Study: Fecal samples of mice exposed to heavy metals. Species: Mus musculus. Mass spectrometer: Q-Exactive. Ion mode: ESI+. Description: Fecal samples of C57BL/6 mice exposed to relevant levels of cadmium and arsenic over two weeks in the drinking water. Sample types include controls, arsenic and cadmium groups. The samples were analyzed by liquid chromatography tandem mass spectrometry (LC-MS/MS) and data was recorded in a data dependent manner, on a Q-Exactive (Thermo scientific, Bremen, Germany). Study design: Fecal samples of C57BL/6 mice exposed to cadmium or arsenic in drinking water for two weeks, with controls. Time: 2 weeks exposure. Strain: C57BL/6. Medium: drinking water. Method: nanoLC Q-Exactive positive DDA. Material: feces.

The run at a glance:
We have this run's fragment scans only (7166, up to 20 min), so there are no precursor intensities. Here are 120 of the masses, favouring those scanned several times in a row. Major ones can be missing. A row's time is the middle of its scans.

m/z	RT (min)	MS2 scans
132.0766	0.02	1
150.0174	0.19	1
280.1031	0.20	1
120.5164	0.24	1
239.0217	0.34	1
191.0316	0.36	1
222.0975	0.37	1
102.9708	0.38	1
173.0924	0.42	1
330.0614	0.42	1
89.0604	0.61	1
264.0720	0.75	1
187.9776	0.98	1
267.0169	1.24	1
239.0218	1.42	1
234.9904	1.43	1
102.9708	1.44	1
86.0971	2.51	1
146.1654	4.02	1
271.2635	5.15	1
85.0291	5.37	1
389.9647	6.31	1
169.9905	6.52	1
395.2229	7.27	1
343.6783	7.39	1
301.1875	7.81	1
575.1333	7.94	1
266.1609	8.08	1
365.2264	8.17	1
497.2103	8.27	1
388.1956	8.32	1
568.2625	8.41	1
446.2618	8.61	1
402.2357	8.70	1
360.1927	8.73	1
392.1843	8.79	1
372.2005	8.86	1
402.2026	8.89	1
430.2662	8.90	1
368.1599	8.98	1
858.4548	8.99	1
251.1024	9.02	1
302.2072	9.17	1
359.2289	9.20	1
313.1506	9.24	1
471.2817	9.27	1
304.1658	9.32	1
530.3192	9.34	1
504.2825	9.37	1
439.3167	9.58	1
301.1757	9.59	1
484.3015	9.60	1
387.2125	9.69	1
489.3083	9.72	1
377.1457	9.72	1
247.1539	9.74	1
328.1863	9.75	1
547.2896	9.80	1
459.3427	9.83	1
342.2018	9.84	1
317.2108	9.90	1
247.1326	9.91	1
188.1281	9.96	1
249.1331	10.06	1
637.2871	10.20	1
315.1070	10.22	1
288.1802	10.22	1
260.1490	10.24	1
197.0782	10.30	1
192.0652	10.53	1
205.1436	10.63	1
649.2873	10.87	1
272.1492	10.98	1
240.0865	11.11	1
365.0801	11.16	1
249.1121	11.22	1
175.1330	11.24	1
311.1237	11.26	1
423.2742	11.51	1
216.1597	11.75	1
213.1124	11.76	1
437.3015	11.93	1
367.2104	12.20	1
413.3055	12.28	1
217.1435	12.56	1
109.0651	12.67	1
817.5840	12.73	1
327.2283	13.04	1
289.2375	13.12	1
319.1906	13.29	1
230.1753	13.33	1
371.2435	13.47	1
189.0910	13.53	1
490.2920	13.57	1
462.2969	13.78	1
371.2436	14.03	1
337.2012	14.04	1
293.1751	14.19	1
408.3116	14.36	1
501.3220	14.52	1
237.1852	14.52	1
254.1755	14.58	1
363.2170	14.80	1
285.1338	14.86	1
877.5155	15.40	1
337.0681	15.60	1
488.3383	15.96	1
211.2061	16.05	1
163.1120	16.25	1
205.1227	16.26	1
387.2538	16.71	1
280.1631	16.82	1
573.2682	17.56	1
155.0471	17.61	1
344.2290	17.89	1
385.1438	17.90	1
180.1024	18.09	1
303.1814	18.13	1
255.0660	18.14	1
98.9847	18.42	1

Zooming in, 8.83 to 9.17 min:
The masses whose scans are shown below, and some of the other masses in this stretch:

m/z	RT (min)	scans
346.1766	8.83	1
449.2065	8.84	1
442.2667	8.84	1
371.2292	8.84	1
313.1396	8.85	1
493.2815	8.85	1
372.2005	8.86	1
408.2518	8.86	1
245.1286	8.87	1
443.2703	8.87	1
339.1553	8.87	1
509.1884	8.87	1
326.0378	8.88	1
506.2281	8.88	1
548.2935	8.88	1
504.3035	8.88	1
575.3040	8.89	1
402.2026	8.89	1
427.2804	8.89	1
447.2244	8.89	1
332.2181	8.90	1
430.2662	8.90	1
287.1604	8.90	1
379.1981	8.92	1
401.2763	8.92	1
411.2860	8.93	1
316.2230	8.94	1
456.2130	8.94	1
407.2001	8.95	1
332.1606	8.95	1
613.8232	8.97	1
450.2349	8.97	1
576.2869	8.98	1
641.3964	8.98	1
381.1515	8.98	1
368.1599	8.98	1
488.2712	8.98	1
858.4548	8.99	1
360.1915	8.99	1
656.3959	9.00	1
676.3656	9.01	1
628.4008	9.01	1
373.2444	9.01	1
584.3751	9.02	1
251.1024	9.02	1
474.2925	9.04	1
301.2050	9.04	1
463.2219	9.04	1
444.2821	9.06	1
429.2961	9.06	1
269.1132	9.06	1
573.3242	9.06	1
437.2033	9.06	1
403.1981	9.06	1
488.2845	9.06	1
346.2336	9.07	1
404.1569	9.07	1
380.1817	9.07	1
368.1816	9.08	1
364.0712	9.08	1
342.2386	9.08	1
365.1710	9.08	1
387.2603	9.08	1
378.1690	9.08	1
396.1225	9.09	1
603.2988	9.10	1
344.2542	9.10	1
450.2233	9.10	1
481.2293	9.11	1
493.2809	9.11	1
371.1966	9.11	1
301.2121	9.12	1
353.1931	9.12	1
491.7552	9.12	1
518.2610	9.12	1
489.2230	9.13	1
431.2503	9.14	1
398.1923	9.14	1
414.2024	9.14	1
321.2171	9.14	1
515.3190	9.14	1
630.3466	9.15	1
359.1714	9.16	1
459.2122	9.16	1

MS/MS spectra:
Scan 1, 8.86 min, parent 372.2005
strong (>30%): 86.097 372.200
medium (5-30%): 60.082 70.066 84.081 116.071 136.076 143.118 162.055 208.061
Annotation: Likely formula C21H27N2O4 ([M]+, ion C21H27N2O4+). The selected precursor is its M+1 isotope peak. Confidence 0.71.

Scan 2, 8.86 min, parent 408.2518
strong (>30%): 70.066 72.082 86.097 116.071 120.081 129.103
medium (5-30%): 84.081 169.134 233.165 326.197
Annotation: Low-mass fragments fit 120.081 C8H10N+, 116.071 C5H10NO2+, 86.097 C5H12N+, 84.081 C5H10N+, 72.082 C4H10N+, 70.066 C4H8N+. Commonly read as 120.081 (phenylalanine immonium), 86.097 (leucine or isoleucine immonium), 84.081 (lysine or pipecolate immonium), though other structures fit.

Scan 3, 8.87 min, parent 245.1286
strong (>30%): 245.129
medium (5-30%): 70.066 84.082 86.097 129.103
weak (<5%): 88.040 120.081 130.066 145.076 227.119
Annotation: Composition C14H17N2O2+; not identified further. Confidence 0.98.
Peak formulas, by exact mass: 245.129: C14H17N2O2+ (precursor); 227.119: C14H15N2O+ (loss of H2O); 145.076: C9H9N2+; 130.066: C9H8N+; 129.103: C6H13N2O+; 120.081: C8H10N+; 88.040: C3H6NO2+; 86.097: C5H12N+; 84.082: C5H10N+; 70.066: C4H8N+

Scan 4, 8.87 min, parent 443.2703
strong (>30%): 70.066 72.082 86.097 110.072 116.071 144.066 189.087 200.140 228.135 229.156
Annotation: Likely formula C20H35N5O6 ([M+H]+, ion C20H36N5O6+). The selected precursor is its M+1 isotope peak. Confidence 0.86.

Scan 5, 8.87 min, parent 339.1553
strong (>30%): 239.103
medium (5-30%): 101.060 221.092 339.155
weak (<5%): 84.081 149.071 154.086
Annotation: Best ion formula, uncertain: C16H23N2O6+. A better scan would help confirm this. Confidence 0.64.
Peak formulas, by exact mass: 339.155: C16H23N2O6+ (precursor); 239.103: C11H15N2O4+; 221.092: C11H13N2O3+; 101.060: C5H9O2+

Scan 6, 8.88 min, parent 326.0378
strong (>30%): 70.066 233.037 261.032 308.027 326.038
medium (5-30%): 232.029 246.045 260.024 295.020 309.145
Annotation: Best ion formula, uncertain: C11H12N5O3S2+. Confidence 0.56.
Peak formulas, by exact mass: 326.038: C11H12N5O3S2+ (precursor); 308.027: C11H10N5O2S2+ (loss of H2O); 295.020: C10H9N5O2S2+•; 261.032: C10H7N5O2S+•; 260.024: C10H6N5O2S+; 246.045: C10H8N5OS+ (loss of CH4O2S); 233.037: C9H7N5OS+•; 232.029: C9H6N5OS+ (loss of C2H6O2S); 70.066: C4H8N+
Chance of each structure for C11H11N5O3S2 [M+H]+: Urothion, CSc1c(C(O)CO)sc2nc3nc(N)[nH]c(=O)c3nc12: 39%; none of these: 61%

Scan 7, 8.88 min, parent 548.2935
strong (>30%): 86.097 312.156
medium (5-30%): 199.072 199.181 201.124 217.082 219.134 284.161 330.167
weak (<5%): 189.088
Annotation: Likely formula C23H41N5O10 ([M+H]+, ion C23H42N5O10+). Confidence 0.97.
Peak formulas, by exact mass: 330.167: C14H24N3O6+; 312.156: C14H22N3O5+; 284.161: C13H22N3O4+; 219.134: C9H19N2O4+; 217.082: C8H13N2O5+; 201.124: C9H17N2O3+; 199.181: C11H23N2O+; 199.072: C8H11N2O4+; 189.088: C7H13N2O4+; 86.097: C5H12N+

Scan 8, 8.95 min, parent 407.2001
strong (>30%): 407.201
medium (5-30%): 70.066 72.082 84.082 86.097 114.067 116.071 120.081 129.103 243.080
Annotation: Low-mass fragments fit 120.081 C8H10N+, 116.071 C5H10NO2+, 114.067 C4H8N3O+, 86.097 C5H12N+, 84.082 C5H10N+, 72.082 C4H10N+, 70.066 C4H8N+. Commonly read as 120.081 (phenylalanine immonium), 86.097 (leucine or isoleucine immonium), 84.082 (lysine or pipecolate immonium), though other structures fit.

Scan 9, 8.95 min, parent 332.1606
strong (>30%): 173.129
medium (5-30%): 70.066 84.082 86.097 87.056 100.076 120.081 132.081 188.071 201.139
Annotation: Best ion formula, uncertain: C17H22N3O4+. Confidence 0.63.
Peak formulas, by exact mass: 201.139: C13H17N2+; 188.071: C11H10NO2+; 173.129: C8H17N2O2+; 132.081: C9H10N+; 120.081: C8H10N+; 100.076: C5H10NO+; 87.056: C3H7N2O+; 86.097: C5H12N+; 84.082: C5H10N+; 70.066: C4H8N+

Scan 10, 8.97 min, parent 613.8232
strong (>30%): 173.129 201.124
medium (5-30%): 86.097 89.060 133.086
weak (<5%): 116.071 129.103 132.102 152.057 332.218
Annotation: Low-mass fragments fit 89.060 C4H9O2+, 86.097 C5H12N+. Commonly read as 86.097 (leucine or isoleucine immonium), though other structures fit.

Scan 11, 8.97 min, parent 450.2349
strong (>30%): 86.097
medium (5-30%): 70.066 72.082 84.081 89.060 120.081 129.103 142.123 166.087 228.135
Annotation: Best ion formula, uncertain: C19H33N5NaO6+. This ion alone may not settle the call. Confidence 0.58.
Peak formulas, by exact mass: 228.135: C10H18N3O3+; 166.087: C9H12NO2+; 142.123: C8H16NO+; 129.103: C6H13N2O+; 120.081: C8H10N+; 89.060: C4H9O2+; 86.097: C5H12N+; 84.081: C5H10N+; 72.082: C4H10N+; 70.066: C4H8N+

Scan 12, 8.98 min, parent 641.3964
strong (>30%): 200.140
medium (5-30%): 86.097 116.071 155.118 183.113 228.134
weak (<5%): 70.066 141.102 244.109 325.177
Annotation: Low-mass fragments fit 116.071 C5H10NO2+, 86.097 C5H12N+. Commonly read as 86.097 (leucine or isoleucine immonium), though other structures fit.

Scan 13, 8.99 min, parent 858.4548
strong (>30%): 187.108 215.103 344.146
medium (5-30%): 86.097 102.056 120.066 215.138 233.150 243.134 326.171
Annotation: Low-mass fragments fit 120.066 C4H10NO3+, 102.056 C4H8NO2+, 86.097 C5H12N+. Commonly read as 86.097 (leucine or isoleucine immonium), though other structures fit.

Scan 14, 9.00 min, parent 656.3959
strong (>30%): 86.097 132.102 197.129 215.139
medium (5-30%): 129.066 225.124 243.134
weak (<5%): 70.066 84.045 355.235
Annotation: Low-mass fragments fit 129.066 C5H9N2O2+, 86.097 C5H12N+. Commonly read as 86.097 (leucine or isoleucine immonium), though other structures fit.

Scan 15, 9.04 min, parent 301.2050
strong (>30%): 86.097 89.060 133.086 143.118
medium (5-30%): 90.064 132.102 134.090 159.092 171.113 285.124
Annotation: Best ion formula, uncertain: C12H30NO7+. The selected precursor is its M+1 isotope peak. Confidence 0.81.

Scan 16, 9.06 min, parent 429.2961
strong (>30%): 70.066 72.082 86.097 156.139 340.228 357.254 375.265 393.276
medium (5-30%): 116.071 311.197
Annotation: Likely formula C22H40N2O6 ([M+H]+, ion C22H41N2O6+). Confidence 0.89.
Peak formulas, by exact mass: 393.276: C22H37N2O4+ (loss of 2 H2O); 375.265: C22H35N2O3+ (loss of 3 H2O); 357.254: C22H33N2O2+; 340.228: C22H30NO2+; 311.197: C16H27N2O4+; 156.139: C9H18NO+; 116.071: C5H10NO2+; 86.097: C5H12N+; 72.082: C4H10N+; 70.066: C4H8N+

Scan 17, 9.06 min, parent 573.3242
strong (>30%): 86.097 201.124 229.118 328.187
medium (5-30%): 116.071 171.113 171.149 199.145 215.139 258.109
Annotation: Tentatively CC(C)CC(N)C(=O)NC(CC(N)=O)C(=O)NC(C(=O)NC(CCC(=O)O)C(=O)NC(C(=O)O)C(C)C)C(C)C or a related isomer (C25H44N6O9, [M+H]+). Confidence 0.51.
Peak formulas, by exact mass: 328.187: C15H26N3O5+; 258.109: C10H16N3O5+; 229.118: C10H17N2O4+; 215.139: C10H19N2O3+; 201.124: C9H17N2O3+; 199.145: C10H19N2O2+; 171.149: C9H19N2O+; 171.113: C8H15N2O2+; 116.071: C5H10NO2+; 86.097: C5H12N+

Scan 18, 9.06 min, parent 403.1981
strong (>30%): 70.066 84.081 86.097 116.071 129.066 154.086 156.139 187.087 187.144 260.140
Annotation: Tentatively CC(O)C(N)C(=O)NC(Cc1c[nH]c2ccccc12)C(=O)N1CCCC1C(=O)O or a related isomer (C20H26N4O5, [M+H]+). Confidence 0.50.
Peak formulas, by exact mass: 260.140: C14H18N3O2+; 187.144: C9H19N2O2+; 187.087: C11H11N2O+; 156.139: C9H18NO+; 154.086: C8H12NO2+; 129.066: C5H9N2O2+; 116.071: C5H10NO2+; 86.097: C5H12N+; 84.081: C5H10N+; 70.066: C4H8N+

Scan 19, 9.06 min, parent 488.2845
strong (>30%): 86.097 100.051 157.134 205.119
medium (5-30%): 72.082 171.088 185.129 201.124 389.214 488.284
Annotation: Low-mass fragments fit 171.088 C6H11N4O2+, 100.051 C3H6N3O+, 86.097 C5H12N+, 72.082 C4H10N+. Commonly read as 86.097 (leucine or isoleucine immonium), though other structures fit.

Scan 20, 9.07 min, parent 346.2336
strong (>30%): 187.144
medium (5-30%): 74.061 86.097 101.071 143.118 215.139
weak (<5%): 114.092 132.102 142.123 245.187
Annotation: Tentatively Thr-Ile-Leu, CCC(C)C(NC(=O)C(N)C(C)O)C(=O)NC(CC(C)C)C(=O)O or a related isomer (C16H31N3O5, [M+H]+). Confidence 0.51. Class: Polypeptides.
Peak formulas, by exact mass: 215.139: C10H19N2O3+; 187.144: C9H19N2O2+; 143.118: C7H15N2O+; 114.092: C6H12NO+; 101.071: C4H9N2O+; 86.097: C5H12N+; 74.061: C3H8NO+
Chance of each structure for C16H31N3O5 [M+H]+: Thr-Ile-Leu, CCC(C)C(NC(=O)C(N)C(C)O)C(=O)NC(CC(C)C)C(=O)O: 7%; Thr-Ile-Ile, CCC(C)C(NC(=O)C(NC(=O)C(N)C(C)O)C(C)CC)C(=O)O: 5%; Thr-Leu-Leu, CC(C)CC(NC(=O)C(CC(C)C)NC(=O)C(N)C(C)O)C(=O)O: 5%; Thr-Leu-Ile, CCC(C)C(NC(=O)C(CC(C)C)NC(=O)C(N)C(C)O)C(=O)O: 4%; none of these: 79%

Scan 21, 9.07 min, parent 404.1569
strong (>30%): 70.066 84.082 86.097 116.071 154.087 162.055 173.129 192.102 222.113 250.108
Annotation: Low-mass fragments fit 116.071 C5H10NO2+, 86.097 C5H12N+, 84.082 C5H10N+, 70.066 C4H8N+. Commonly read as 86.097 (leucine or isoleucine immonium), 84.082 (lysine or pipecolate immonium), 70.066 (proline immonium), though other structures fit.

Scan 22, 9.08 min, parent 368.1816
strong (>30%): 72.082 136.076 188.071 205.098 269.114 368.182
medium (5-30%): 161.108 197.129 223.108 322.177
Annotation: Likely formula C17H25N3O6 ([M+H]+, ion C17H26N3O6+). Confidence 0.78.
Peak formulas, by exact mass: 368.182: C17H26N3O6+ (precursor); 322.177: C16H24N3O4+ (loss of CH2O2); 269.114: C12H17N2O5+ (loss of C5H9NO); 223.108: C11H15N2O3+; 205.098: C11H13N2O2+; 197.129: C10H17N2O2+; 188.071: C11H10NO2+; 161.108: C10H13N2+; 136.076: C8H10NO+; 72.082: C4H10N+

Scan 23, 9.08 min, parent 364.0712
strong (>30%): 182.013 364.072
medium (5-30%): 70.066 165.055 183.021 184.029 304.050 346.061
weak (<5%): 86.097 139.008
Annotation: Losses from the precursor: H2O to 346.061, C2H4O2 to 304.050. Low-mass fragments fit 70.066 C4H8N+.

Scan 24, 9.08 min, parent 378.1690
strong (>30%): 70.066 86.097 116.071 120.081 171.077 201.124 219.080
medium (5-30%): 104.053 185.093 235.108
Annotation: Best ion formula, uncertain: C15H28N3O6S+. A better scan would help confirm this. Confidence 0.69.
Peak formulas, by exact mass: 235.108: C12H15N2O3+; 219.080: C8H15N2O3S+; 201.124: C9H17N2O3+; 185.093: C8H13N2O3+; 171.077: C7H11N2O3+; 120.081: C8H10N+; 116.071: C5H10NO2+; 104.053: C4H10NS+; 86.097: C5H12N+; 70.066: C4H8N+

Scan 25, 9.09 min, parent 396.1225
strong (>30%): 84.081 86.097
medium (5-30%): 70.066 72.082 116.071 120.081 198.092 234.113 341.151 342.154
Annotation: Likely formula C17H21N3O6S ([M+H]+, ion C17H22N3O6S+). Confidence 0.76.
Peak formulas, by exact mass: 234.113: C13H16NO3+; 120.081: C8H10N+; 116.071: C5H10NO2+; 86.097: C5H12N+; 84.081: C5H10N+; 72.082: C4H10N+; 70.066: C4H8N+

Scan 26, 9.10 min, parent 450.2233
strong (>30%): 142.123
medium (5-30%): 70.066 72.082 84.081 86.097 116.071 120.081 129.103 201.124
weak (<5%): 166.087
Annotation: Best ion formula, uncertain: C20H33N3NaO7+. This ion alone may not settle the call. Confidence 0.82.
Peak formulas, by exact mass: 201.124: C9H17N2O3+; 166.087: C9H12NO2+; 142.123: C8H16NO+; 129.103: C6H13N2O+; 120.081: C8H10N+; 116.071: C5H10NO2+; 86.097: C5H12N+; 84.081: C5H10N+; 72.082: C4H10N+; 70.066: C4H8N+

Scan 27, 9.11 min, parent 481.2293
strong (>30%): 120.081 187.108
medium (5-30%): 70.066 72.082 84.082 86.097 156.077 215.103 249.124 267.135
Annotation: Likely formula C22H32N4O8 ([M+H]+, ion C22H33N4O8+). Confidence 0.81.
Peak formulas, by exact mass: 267.135: C13H19N2O4+; 249.124: C13H17N2O3+; 215.103: C9H15N2O4+; 187.108: C8H15N2O3+; 156.077: C6H10N3O2+; 120.081: C8H10N+; 86.097: C5H12N+; 84.082: C5H10N+; 72.082: C4H10N+; 70.066: C4H8N+

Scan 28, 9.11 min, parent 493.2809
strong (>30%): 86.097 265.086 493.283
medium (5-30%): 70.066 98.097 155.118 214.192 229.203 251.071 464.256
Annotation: Best ion formula, uncertain: C28H37N4O4+. Confidence 0.50.
Peak formulas, by exact mass: 493.283: C28H37N4O4+ (precursor); 464.256: C27H34N3O4+ (loss of CH3N); 265.086: C17H13O3+; 251.071: C16H11O3+; 229.203: C11H25N4O+; 214.192: C11H24N3O+; 155.118: C8H15N2O+; 98.097: C6H12N+; 86.097: C5H12N+; 70.066: C4H8N+
Chance of each structure for C28H36N4O4 [M+H]+: O=C1C2c3cc(ccc3OC2c2ccc(O)cc2)C2CC(O)=NCCCN1CCCCNCCCN2: 21%; none of these: 79%

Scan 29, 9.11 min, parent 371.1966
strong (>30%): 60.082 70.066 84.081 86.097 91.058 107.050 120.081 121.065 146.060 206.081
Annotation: Likely formula C21H27N2O4 ([M]+, ion C21H27N2O4+). Confidence 0.86.
Peak formulas, by exact mass: 206.081: C11H12NO3+; 146.060: C9H8NO+; 121.065: C8H9O+; 120.081: C8H10N+; 107.050: C7H7O+; 86.097: C5H12N+; 84.081: C5H10N+; 70.066: C4H8N+; 60.082: C3H10N+
Chance of each structure for C21H27N2O4 [M]+: C[N+](C)(C)C(Cc1ccc(O)cc1)C(=O)NC(Cc1ccccc1)C(=O)O (in silico): 22%; none of these: 78%

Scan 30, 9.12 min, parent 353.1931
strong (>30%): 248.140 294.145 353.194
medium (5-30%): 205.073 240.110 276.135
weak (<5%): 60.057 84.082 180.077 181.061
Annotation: Best ion formula, uncertain: C15H25N6O4+. Confidence 0.63.
Peak formulas, by exact mass: 353.194: C15H25N6O4+ (precursor); 294.145: C14H20N3O4+ (loss of CH5N3); 276.135: C14H18N3O3+ (loss of CH7N3O); 248.140: C13H18N3O2+; 240.110: C9H14N5O3+; 205.073: C9H9N4O2+; 181.061: C8H9N2O3+; 180.077: C8H10N3O2+; 84.082: C5H10N+

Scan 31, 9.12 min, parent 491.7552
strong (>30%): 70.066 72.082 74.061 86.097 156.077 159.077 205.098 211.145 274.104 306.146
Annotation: Low-mass fragments fit 159.077 C6H11N2O3+, 156.077 C6H10N3O2+, 86.097 C5H12N+, 74.061 C3H8NO+, 72.082 C4H10N+, 70.066 C4H8N+. Commonly read as 86.097 (leucine or isoleucine immonium), 70.066 (proline immonium), though other structures fit.

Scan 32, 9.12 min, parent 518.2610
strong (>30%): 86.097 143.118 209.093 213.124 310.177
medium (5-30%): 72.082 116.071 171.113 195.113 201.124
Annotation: Likely formula C25H35N5O7 ([M+H]+, ion C25H36N5O7+). Confidence 0.81.
Peak formulas, by exact mass: 310.177: C15H24N3O4+; 213.124: C10H17N2O3+; 209.093: C10H13N2O3+; 201.124: C9H17N2O3+; 195.113: C10H15N2O2+; 171.113: C8H15N2O2+; 143.118: C7H15N2O+; 116.071: C5H10NO2+; 86.097: C5H12N+; 72.082: C4H10N+
Chance of each structure for C25H35N5O7 [M+H]+: O=C1CCC(C(=O)N2CCCC2C(=O)N2CCCC2C(=O)N2CCCC2C(=O)N2CCCC2C(=O)O)N1 (in silico): 15%; none of these: 85%

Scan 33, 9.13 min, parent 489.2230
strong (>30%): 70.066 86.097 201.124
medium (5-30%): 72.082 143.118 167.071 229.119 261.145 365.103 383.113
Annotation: Low-mass fragments fit 86.097 C5H12N+, 72.082 C4H10N+, 70.066 C4H8N+. Commonly read as 86.097 (leucine or isoleucine immonium), 70.066 (proline immonium), though other structures fit.

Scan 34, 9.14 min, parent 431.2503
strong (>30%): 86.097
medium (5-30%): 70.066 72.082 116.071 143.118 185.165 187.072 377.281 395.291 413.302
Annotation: Likely formula C19H34N4O7 ([M+H]+, ion C19H35N4O7+). Confidence 0.88.
Peak formulas, by exact mass: 187.072: C7H11N2O4+; 185.165: C10H21N2O+; 143.118: C7H15N2O+; 116.071: C5H10NO2+; 86.097: C5H12N+; 72.082: C4H10N+; 70.066: C4H8N+

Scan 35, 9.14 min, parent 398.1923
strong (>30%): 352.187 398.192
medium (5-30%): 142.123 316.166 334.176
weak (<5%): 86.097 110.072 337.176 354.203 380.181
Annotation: Best ion formula, uncertain: C18H28N3O7+. Confidence 0.64.
Peak formulas, by exact mass: 398.192: C18H28N3O7+ (precursor); 352.187: C17H26N3O5+ (loss of CH2O2); 337.176: C17H25N2O5+ (loss of CH3NO2); 334.176: C17H24N3O4+ (loss of CH2O2 + H2O); 316.166: C17H22N3O3+; 142.123: C8H16NO+

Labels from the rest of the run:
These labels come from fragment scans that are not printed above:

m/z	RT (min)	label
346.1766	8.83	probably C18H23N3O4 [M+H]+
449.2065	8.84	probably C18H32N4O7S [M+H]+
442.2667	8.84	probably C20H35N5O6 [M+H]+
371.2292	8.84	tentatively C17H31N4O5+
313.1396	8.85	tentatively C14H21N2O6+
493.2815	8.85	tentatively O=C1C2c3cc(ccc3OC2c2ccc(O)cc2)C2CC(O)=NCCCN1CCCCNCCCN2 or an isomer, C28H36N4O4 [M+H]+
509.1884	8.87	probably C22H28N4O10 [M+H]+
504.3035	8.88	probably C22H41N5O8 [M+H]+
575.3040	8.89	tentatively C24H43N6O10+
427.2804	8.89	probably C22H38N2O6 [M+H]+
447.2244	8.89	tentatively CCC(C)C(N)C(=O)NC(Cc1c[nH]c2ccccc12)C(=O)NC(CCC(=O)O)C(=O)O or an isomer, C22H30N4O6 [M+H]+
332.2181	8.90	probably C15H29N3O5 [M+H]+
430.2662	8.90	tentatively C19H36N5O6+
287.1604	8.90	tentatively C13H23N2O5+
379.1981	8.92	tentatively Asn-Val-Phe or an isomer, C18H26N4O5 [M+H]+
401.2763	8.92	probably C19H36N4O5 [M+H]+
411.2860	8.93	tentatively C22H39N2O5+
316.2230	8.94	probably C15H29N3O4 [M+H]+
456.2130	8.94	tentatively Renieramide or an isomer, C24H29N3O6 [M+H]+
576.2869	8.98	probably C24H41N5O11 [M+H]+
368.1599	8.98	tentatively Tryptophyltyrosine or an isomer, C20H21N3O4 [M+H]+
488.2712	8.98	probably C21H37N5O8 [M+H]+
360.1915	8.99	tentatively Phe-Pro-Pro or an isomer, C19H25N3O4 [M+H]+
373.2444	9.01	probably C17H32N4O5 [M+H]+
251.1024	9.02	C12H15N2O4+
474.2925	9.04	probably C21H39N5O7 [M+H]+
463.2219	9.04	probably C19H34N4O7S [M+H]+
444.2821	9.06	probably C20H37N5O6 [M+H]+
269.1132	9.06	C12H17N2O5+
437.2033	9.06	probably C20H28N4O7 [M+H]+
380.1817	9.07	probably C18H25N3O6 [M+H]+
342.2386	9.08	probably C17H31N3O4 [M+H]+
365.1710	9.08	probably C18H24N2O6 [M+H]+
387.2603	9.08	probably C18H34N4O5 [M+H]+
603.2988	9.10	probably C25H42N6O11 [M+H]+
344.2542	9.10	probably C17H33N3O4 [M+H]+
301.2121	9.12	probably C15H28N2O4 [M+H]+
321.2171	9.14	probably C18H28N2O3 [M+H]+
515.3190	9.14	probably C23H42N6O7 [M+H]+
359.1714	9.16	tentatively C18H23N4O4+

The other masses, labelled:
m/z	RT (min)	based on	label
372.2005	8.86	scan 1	perhaps an isotope peak of C21H27N2O4+
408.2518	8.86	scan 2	not assigned
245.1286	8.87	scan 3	C14H17N2O2+
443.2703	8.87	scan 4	perhaps an isotope peak of C20H36N5O6+
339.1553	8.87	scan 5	tentatively C16H23N2O6+
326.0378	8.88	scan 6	tentatively C11H12N5O3S2+
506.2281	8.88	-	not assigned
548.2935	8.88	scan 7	probably C23H41N5O10 [M+H]+
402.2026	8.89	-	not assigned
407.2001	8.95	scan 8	not assigned
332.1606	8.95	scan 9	tentatively C17H22N3O4+
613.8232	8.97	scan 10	not assigned
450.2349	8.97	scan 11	tentatively C19H33N5NaO6+
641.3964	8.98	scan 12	not assigned
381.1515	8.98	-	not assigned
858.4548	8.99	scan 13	not assigned
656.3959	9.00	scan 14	not assigned
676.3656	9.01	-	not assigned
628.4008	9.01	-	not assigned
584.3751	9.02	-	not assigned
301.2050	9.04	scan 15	perhaps an isotope peak of C12H30NO7+
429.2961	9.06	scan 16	probably C22H40N2O6 [M+H]+
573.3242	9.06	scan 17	tentatively CC(C)CC(N)C(=O)NC(CC(N)=O)C(=O)NC(C(=O)NC(CCC(=O)O)C(=O)NC(C(=O)O)C(C)C)C(C)C or an isomer, C25H44N6O9 [M+H]+
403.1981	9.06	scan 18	tentatively CC(O)C(N)C(=O)NC(Cc1c[nH]c2ccccc12)C(=O)N1CCCC1C(=O)O or an isomer, C20H26N4O5 [M+H]+
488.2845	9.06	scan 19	not assigned
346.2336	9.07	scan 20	tentatively Thr-Ile-Leu or an isomer, C16H31N3O5 [M+H]+
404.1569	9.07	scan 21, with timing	probably [M+2Na-H]+ of the molecule that gives 360.1915 (tentatively Phe-Pro-Pro or an isomer)
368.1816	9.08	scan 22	probably C17H25N3O6 [M+H]+
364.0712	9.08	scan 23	not assigned
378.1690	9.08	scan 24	tentatively C15H28N3O6S+
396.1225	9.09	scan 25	probably C17H21N3O6S [M+H]+
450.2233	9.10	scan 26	tentatively C20H33N3NaO7+
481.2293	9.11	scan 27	probably C22H32N4O8 [M+H]+
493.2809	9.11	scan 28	tentatively C28H37N4O4+
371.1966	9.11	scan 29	probably C21H27N2O4 [M]+
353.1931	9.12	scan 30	tentatively C15H25N6O4+
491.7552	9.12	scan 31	not assigned
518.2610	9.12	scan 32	probably C25H35N5O7 [M+H]+
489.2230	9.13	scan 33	not assigned
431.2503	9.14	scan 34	probably C19H34N4O7 [M+H]+
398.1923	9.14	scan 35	tentatively C18H28N3O7+
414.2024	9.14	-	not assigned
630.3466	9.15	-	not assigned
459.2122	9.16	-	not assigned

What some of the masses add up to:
- At 8.99 min, 2 masses probably come from one molecule, tentatively Phe-Pro-Pro or an isomer (C19H25N3O4): 360.1915 [M+H]+ and 404.1569 [M+2Na-H]+.